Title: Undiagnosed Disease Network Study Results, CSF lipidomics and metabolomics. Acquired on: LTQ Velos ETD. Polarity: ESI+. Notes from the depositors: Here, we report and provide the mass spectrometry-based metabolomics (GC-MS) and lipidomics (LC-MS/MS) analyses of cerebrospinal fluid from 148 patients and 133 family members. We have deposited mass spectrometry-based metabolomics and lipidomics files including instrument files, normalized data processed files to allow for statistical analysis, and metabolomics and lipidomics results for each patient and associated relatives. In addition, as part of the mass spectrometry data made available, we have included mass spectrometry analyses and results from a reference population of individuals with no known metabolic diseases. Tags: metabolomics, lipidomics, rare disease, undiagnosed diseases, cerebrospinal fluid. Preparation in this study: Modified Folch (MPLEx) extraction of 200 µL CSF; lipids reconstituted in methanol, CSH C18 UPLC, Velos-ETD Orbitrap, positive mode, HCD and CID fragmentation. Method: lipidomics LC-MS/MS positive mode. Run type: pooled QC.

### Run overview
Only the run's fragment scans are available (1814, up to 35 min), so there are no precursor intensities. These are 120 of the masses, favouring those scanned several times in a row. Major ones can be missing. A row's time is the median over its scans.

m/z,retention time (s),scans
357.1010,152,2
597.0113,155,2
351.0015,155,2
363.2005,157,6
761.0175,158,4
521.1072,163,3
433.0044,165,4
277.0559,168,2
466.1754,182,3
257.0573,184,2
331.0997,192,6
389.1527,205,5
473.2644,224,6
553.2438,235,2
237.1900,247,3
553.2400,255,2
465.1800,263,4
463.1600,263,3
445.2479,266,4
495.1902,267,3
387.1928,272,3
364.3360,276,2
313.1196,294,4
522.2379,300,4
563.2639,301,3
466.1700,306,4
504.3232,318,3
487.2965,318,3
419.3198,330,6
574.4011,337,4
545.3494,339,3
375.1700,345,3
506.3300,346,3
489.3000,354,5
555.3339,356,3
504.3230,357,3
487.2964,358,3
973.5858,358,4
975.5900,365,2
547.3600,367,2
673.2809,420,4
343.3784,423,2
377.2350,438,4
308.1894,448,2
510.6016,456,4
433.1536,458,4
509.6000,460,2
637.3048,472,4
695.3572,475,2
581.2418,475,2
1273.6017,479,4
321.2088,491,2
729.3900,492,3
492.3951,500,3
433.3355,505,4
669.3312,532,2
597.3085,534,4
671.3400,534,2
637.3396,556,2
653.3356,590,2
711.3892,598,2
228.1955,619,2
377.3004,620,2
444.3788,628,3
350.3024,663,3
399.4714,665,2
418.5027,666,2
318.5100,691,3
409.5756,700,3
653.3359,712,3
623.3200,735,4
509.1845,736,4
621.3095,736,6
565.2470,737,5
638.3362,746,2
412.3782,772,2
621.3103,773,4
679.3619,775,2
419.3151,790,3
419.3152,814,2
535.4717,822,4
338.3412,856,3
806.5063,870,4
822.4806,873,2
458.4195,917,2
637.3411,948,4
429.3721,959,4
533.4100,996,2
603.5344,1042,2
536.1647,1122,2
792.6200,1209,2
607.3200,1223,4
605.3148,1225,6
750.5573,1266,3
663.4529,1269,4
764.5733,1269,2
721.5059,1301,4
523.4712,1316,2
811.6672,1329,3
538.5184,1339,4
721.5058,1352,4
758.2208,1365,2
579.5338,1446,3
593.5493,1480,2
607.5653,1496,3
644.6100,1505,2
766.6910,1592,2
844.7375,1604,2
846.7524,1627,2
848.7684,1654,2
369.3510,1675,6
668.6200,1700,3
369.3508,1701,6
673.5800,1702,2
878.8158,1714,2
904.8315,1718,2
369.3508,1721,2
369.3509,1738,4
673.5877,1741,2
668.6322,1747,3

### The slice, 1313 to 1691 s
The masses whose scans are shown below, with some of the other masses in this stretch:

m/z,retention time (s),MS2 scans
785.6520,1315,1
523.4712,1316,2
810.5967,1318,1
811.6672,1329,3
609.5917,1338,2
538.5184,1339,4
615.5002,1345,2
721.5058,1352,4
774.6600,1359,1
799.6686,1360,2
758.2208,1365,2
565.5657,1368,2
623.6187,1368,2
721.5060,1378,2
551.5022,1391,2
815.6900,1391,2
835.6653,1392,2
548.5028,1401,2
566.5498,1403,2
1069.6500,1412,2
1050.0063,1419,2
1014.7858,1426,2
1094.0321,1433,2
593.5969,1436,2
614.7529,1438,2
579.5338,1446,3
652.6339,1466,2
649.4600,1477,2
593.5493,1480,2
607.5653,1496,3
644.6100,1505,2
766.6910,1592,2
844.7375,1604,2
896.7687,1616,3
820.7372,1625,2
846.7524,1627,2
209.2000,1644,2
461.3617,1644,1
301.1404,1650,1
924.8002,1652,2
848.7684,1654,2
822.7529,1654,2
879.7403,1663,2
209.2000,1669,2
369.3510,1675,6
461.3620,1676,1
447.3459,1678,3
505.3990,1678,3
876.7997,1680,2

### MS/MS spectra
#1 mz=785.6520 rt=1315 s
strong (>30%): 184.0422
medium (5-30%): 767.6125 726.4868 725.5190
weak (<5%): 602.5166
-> Best ion formula, uncertain: C45H90N2O6P+.

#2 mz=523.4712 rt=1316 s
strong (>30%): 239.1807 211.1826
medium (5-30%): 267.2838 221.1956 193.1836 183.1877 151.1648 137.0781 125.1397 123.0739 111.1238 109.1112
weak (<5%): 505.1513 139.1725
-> Ion formula C33H63O4+; adduct and structure open. A better scan would help confirm this.

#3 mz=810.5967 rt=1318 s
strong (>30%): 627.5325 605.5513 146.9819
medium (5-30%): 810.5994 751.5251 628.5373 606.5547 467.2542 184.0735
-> Ion formula C44H86NNaO8P+; adduct and structure open. A better scan would help confirm this. Estimated probability 0.91.
Fragment ions:
  146.9819: C2H5NaO4P+
  467.2542: C23H41NaO6P+
  605.5513: C39H73O4+
  751.5251: C41H77NaO8P+
  810.5994: C44H86NNaO8P+ (precursor)

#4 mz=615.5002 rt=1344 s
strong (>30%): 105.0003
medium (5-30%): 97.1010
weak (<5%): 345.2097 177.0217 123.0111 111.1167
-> C36H71O5S+; most likely C36H70O5S as [M+H]+. No structure assigned. Estimated probability 0.97. Class: Carboxylic acids and derivatives.
Fragment ions:
  97.1010: C7H13+
  105.0003: C3H5O2S+
  111.1167: C8H15+

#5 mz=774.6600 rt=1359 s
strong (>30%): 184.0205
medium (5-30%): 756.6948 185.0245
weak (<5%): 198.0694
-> Best ion formula, uncertain: C48H88NO6+. Some main peaks are unassigned, so the spectrum may be mixed.

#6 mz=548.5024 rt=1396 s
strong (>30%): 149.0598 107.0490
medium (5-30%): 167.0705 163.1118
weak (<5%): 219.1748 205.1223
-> Ion formula C35H66NO3+; adduct and structure open. Estimated probability 0.99. Class: Fatty Acyls.
Fragment ions:
  107.0490: C7H7O+
  149.0598: C9H9O2+
  163.1118: C11H15O+
  167.0705: C9H11O3+
  205.1223: C13H17O2+

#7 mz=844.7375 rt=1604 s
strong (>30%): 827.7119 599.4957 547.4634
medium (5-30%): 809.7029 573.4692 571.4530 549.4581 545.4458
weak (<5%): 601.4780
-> Best ion formula, uncertain: C53H98NO6+.
Fragment ions:
  545.4458: C34H59NO4+•
  809.7029: C53H93O5+
  827.7119: C53H95O6+

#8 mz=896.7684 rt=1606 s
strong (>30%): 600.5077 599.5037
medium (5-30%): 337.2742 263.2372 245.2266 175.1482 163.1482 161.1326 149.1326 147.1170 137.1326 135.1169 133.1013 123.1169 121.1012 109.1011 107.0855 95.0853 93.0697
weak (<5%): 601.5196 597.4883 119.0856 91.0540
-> Level 3: TG 54:6 | C57H98O6 | [M+NH4]+. Sum composition; the individual chains are not resolved.
Fragment ions:
  93.0697: C7H9+
  95.0853: C7H11+
  107.0855: C8H11+
  109.1011: C8H13+
  121.1012: C9H13+
  123.1169: C9H15+
  133.1013: C10H13+
  135.1169: C10H15+
  137.1326: C10H17+
  147.1170: C11H15+
  149.1326: C11H17+
  161.1326: C12H17+
  163.1482: C12H19+
  175.1482: C13H19+
  245.2266: C18H29+
  263.2372: C18H31O+
  337.2742: C21H37O3+
  599.5037: C39H67O4+

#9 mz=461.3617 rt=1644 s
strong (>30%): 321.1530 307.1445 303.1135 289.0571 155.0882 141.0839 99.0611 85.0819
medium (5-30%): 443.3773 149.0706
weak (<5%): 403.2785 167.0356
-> Ion formula C29H49O4+; adduct and structure open. A better scan would help confirm this. Some main peaks are unassigned, so the spectrum may be mixed.

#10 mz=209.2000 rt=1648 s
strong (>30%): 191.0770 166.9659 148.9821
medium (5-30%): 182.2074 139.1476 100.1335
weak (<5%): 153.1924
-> Best ion formula, uncertain: C13H25N2+. A better scan would help confirm this. Some main peaks are unassigned, so the spectrum may be mixed.

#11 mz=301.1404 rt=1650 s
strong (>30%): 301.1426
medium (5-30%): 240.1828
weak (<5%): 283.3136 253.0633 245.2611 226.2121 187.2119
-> Best ion formula, uncertain: C16H22NaO4+. A better scan would help confirm this.

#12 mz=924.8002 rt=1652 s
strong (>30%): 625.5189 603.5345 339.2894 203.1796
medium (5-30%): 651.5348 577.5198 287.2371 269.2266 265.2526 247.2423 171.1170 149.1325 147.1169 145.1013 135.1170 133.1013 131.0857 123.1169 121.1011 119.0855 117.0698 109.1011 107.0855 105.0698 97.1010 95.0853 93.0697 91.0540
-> [M+NH4]+ of TG 56:6, C59H102O6 (rule-based lipid annotation). Only the total of carbons and double bonds is known.
Fragment ions:
  91.0540: C7H7+
  93.0697: C7H9+
  95.0853: C7H11+
  97.1010: C7H13+
  105.0698: C8H9+
  107.0855: C8H11+
  109.1011: C8H13+
  117.0698: C9H9+
  119.0855: C9H11+
  121.1011: C9H13+
  123.1169: C9H15+
  131.0857: C10H11+
  133.1013: C10H13+
  135.1170: C10H15+
  145.1013: C11H13+
  147.1169: C11H15+
  149.1325: C11H17+
  171.1170: C13H15+
  203.1796: C15H23+
  247.2423: C18H31+
  265.2526: C18H33O+
  269.2266: C20H29+
  287.2371: C20H31O+
  339.2894: C21H39O3+
  577.5198: C37H69O4+
  603.5345: C39H71O4+
  625.5189: C41H69O4+
  651.5348: C43H71O4+

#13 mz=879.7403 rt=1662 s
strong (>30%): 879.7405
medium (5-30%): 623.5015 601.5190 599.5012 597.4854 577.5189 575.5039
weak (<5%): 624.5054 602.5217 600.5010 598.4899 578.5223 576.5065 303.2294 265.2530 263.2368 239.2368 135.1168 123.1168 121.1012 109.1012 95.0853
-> C55H100NaO6+; most likely C55H100O6 as [M+Na]+. No structure assigned. Estimated probability 0.99. Class: Glycerolipids.
Fragment ions:
  95.0853: C7H11+
  109.1012: C8H13+
  121.1012: C9H13+
  123.1168: C9H15+
  135.1168: C10H15+
  239.2368: C16H31O+
  263.2368: C18H31O+
  265.2530: C18H33O+
  303.2294: C18H32NaO2+
  575.5039: C37H67O4+
  577.5189: C37H69O4+
  597.4854: C37H66NaO4+
  599.5012: C37H68NaO4+
  601.5190: C39H69O4+
  623.5015: C39H68NaO4+
  879.7405: C55H100NaO6+ (precursor)

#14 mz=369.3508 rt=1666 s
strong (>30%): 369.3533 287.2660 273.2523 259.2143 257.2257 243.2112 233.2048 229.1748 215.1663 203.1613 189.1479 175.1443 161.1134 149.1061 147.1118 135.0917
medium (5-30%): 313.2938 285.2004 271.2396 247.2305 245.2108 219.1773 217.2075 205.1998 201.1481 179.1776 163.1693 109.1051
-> Best ion formula, uncertain: C27H45+. Some main peaks are unassigned, so the spectrum may be mixed.

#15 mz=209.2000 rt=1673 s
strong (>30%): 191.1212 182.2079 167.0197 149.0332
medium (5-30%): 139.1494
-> Best ion formula, uncertain: C13H25N2+. A better scan would help confirm this. Some main peaks are unassigned, so the spectrum may be mixed.

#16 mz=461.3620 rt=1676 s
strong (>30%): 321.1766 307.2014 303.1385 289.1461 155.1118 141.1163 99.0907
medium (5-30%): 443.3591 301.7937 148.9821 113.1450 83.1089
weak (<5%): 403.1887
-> Best ion formula, uncertain: C29H49O4+. This ion alone may not settle the call. Some main peaks are unassigned, so the spectrum may be mixed.

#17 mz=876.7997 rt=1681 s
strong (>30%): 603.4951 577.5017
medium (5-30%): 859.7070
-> Best ion formula, uncertain: C55H106NO6+. A better scan would help confirm this.

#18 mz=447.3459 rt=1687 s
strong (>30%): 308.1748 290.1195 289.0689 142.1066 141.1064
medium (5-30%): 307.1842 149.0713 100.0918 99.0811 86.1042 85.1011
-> Best ion formula, uncertain: C28H47O4+. A better scan would help confirm this. Some main peaks are unassigned, so the spectrum may be mixed.

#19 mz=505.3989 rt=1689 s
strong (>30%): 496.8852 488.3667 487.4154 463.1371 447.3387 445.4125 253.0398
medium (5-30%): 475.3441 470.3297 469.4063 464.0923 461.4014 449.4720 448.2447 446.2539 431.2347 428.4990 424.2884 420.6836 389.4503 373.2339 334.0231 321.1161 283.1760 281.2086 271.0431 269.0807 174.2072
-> Best ion formula, uncertain: C30H53N2O4+. A better scan would help confirm this.

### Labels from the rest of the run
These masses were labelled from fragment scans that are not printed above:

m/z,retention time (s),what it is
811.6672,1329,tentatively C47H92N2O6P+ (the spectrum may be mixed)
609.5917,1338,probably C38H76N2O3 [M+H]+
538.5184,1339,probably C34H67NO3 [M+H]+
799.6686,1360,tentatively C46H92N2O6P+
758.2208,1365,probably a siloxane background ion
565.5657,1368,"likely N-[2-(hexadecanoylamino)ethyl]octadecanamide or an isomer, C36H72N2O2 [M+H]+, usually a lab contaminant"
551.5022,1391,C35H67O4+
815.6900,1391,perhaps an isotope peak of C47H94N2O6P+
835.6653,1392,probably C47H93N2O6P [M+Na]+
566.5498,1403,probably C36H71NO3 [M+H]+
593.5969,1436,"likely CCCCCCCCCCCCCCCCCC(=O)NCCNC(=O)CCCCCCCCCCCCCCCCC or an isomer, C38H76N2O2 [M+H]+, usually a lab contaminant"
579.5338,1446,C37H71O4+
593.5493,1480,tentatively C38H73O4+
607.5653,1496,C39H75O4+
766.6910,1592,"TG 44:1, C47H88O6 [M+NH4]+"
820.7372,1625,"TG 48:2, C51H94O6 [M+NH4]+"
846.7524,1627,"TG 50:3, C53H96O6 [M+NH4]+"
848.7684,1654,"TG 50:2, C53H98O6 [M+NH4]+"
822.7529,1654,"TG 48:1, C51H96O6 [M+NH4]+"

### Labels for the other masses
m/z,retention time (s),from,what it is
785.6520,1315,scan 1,tentatively C45H90N2O6P+
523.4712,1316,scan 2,probably C33H63O4+
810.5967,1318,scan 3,probably C44H86NNaO8P+
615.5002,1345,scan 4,probably C36H70O5S [M+H]+
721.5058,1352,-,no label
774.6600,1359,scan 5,tentatively C48H88NO6+ (the spectrum may be mixed)
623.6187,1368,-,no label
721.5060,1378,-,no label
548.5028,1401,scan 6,C35H66NO3+
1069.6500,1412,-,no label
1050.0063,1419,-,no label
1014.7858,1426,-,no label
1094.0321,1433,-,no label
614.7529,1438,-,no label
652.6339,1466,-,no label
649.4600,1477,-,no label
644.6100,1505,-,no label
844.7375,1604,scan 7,tentatively C53H98NO6+
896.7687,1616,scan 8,"TG 54:6, C57H98O6 [M+NH4]+"
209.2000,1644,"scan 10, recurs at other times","tentatively C13H25N2+ (the spectrum may be mixed) (perhaps background, or a peak's tail)"
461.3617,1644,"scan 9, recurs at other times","probably C29H49O4+ (the spectrum may be mixed) (perhaps background, or a peak's tail)"
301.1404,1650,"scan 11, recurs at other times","tentatively C16H22NaO4+ (perhaps background, or a peak's tail)"
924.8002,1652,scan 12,"TG 56:6, C59H102O6 [M+NH4]+"
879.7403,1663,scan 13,probably C55H100O6 [M+Na]+
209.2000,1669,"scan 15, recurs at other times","tentatively C13H25N2+ (the spectrum may be mixed) (perhaps background, or a peak's tail)"
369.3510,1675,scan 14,tentatively C27H45+ (the spectrum may be mixed)
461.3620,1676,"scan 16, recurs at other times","tentatively C29H49O4+ (the spectrum may be mixed) (perhaps background, or a peak's tail)"
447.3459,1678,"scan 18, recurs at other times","tentatively C28H47O4+ (the spectrum may be mixed) (perhaps background, or a peak's tail)"
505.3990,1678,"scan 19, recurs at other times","tentatively C30H53N2O4+ (perhaps background, or a peak's tail)"
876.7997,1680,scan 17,tentatively C55H106NO6+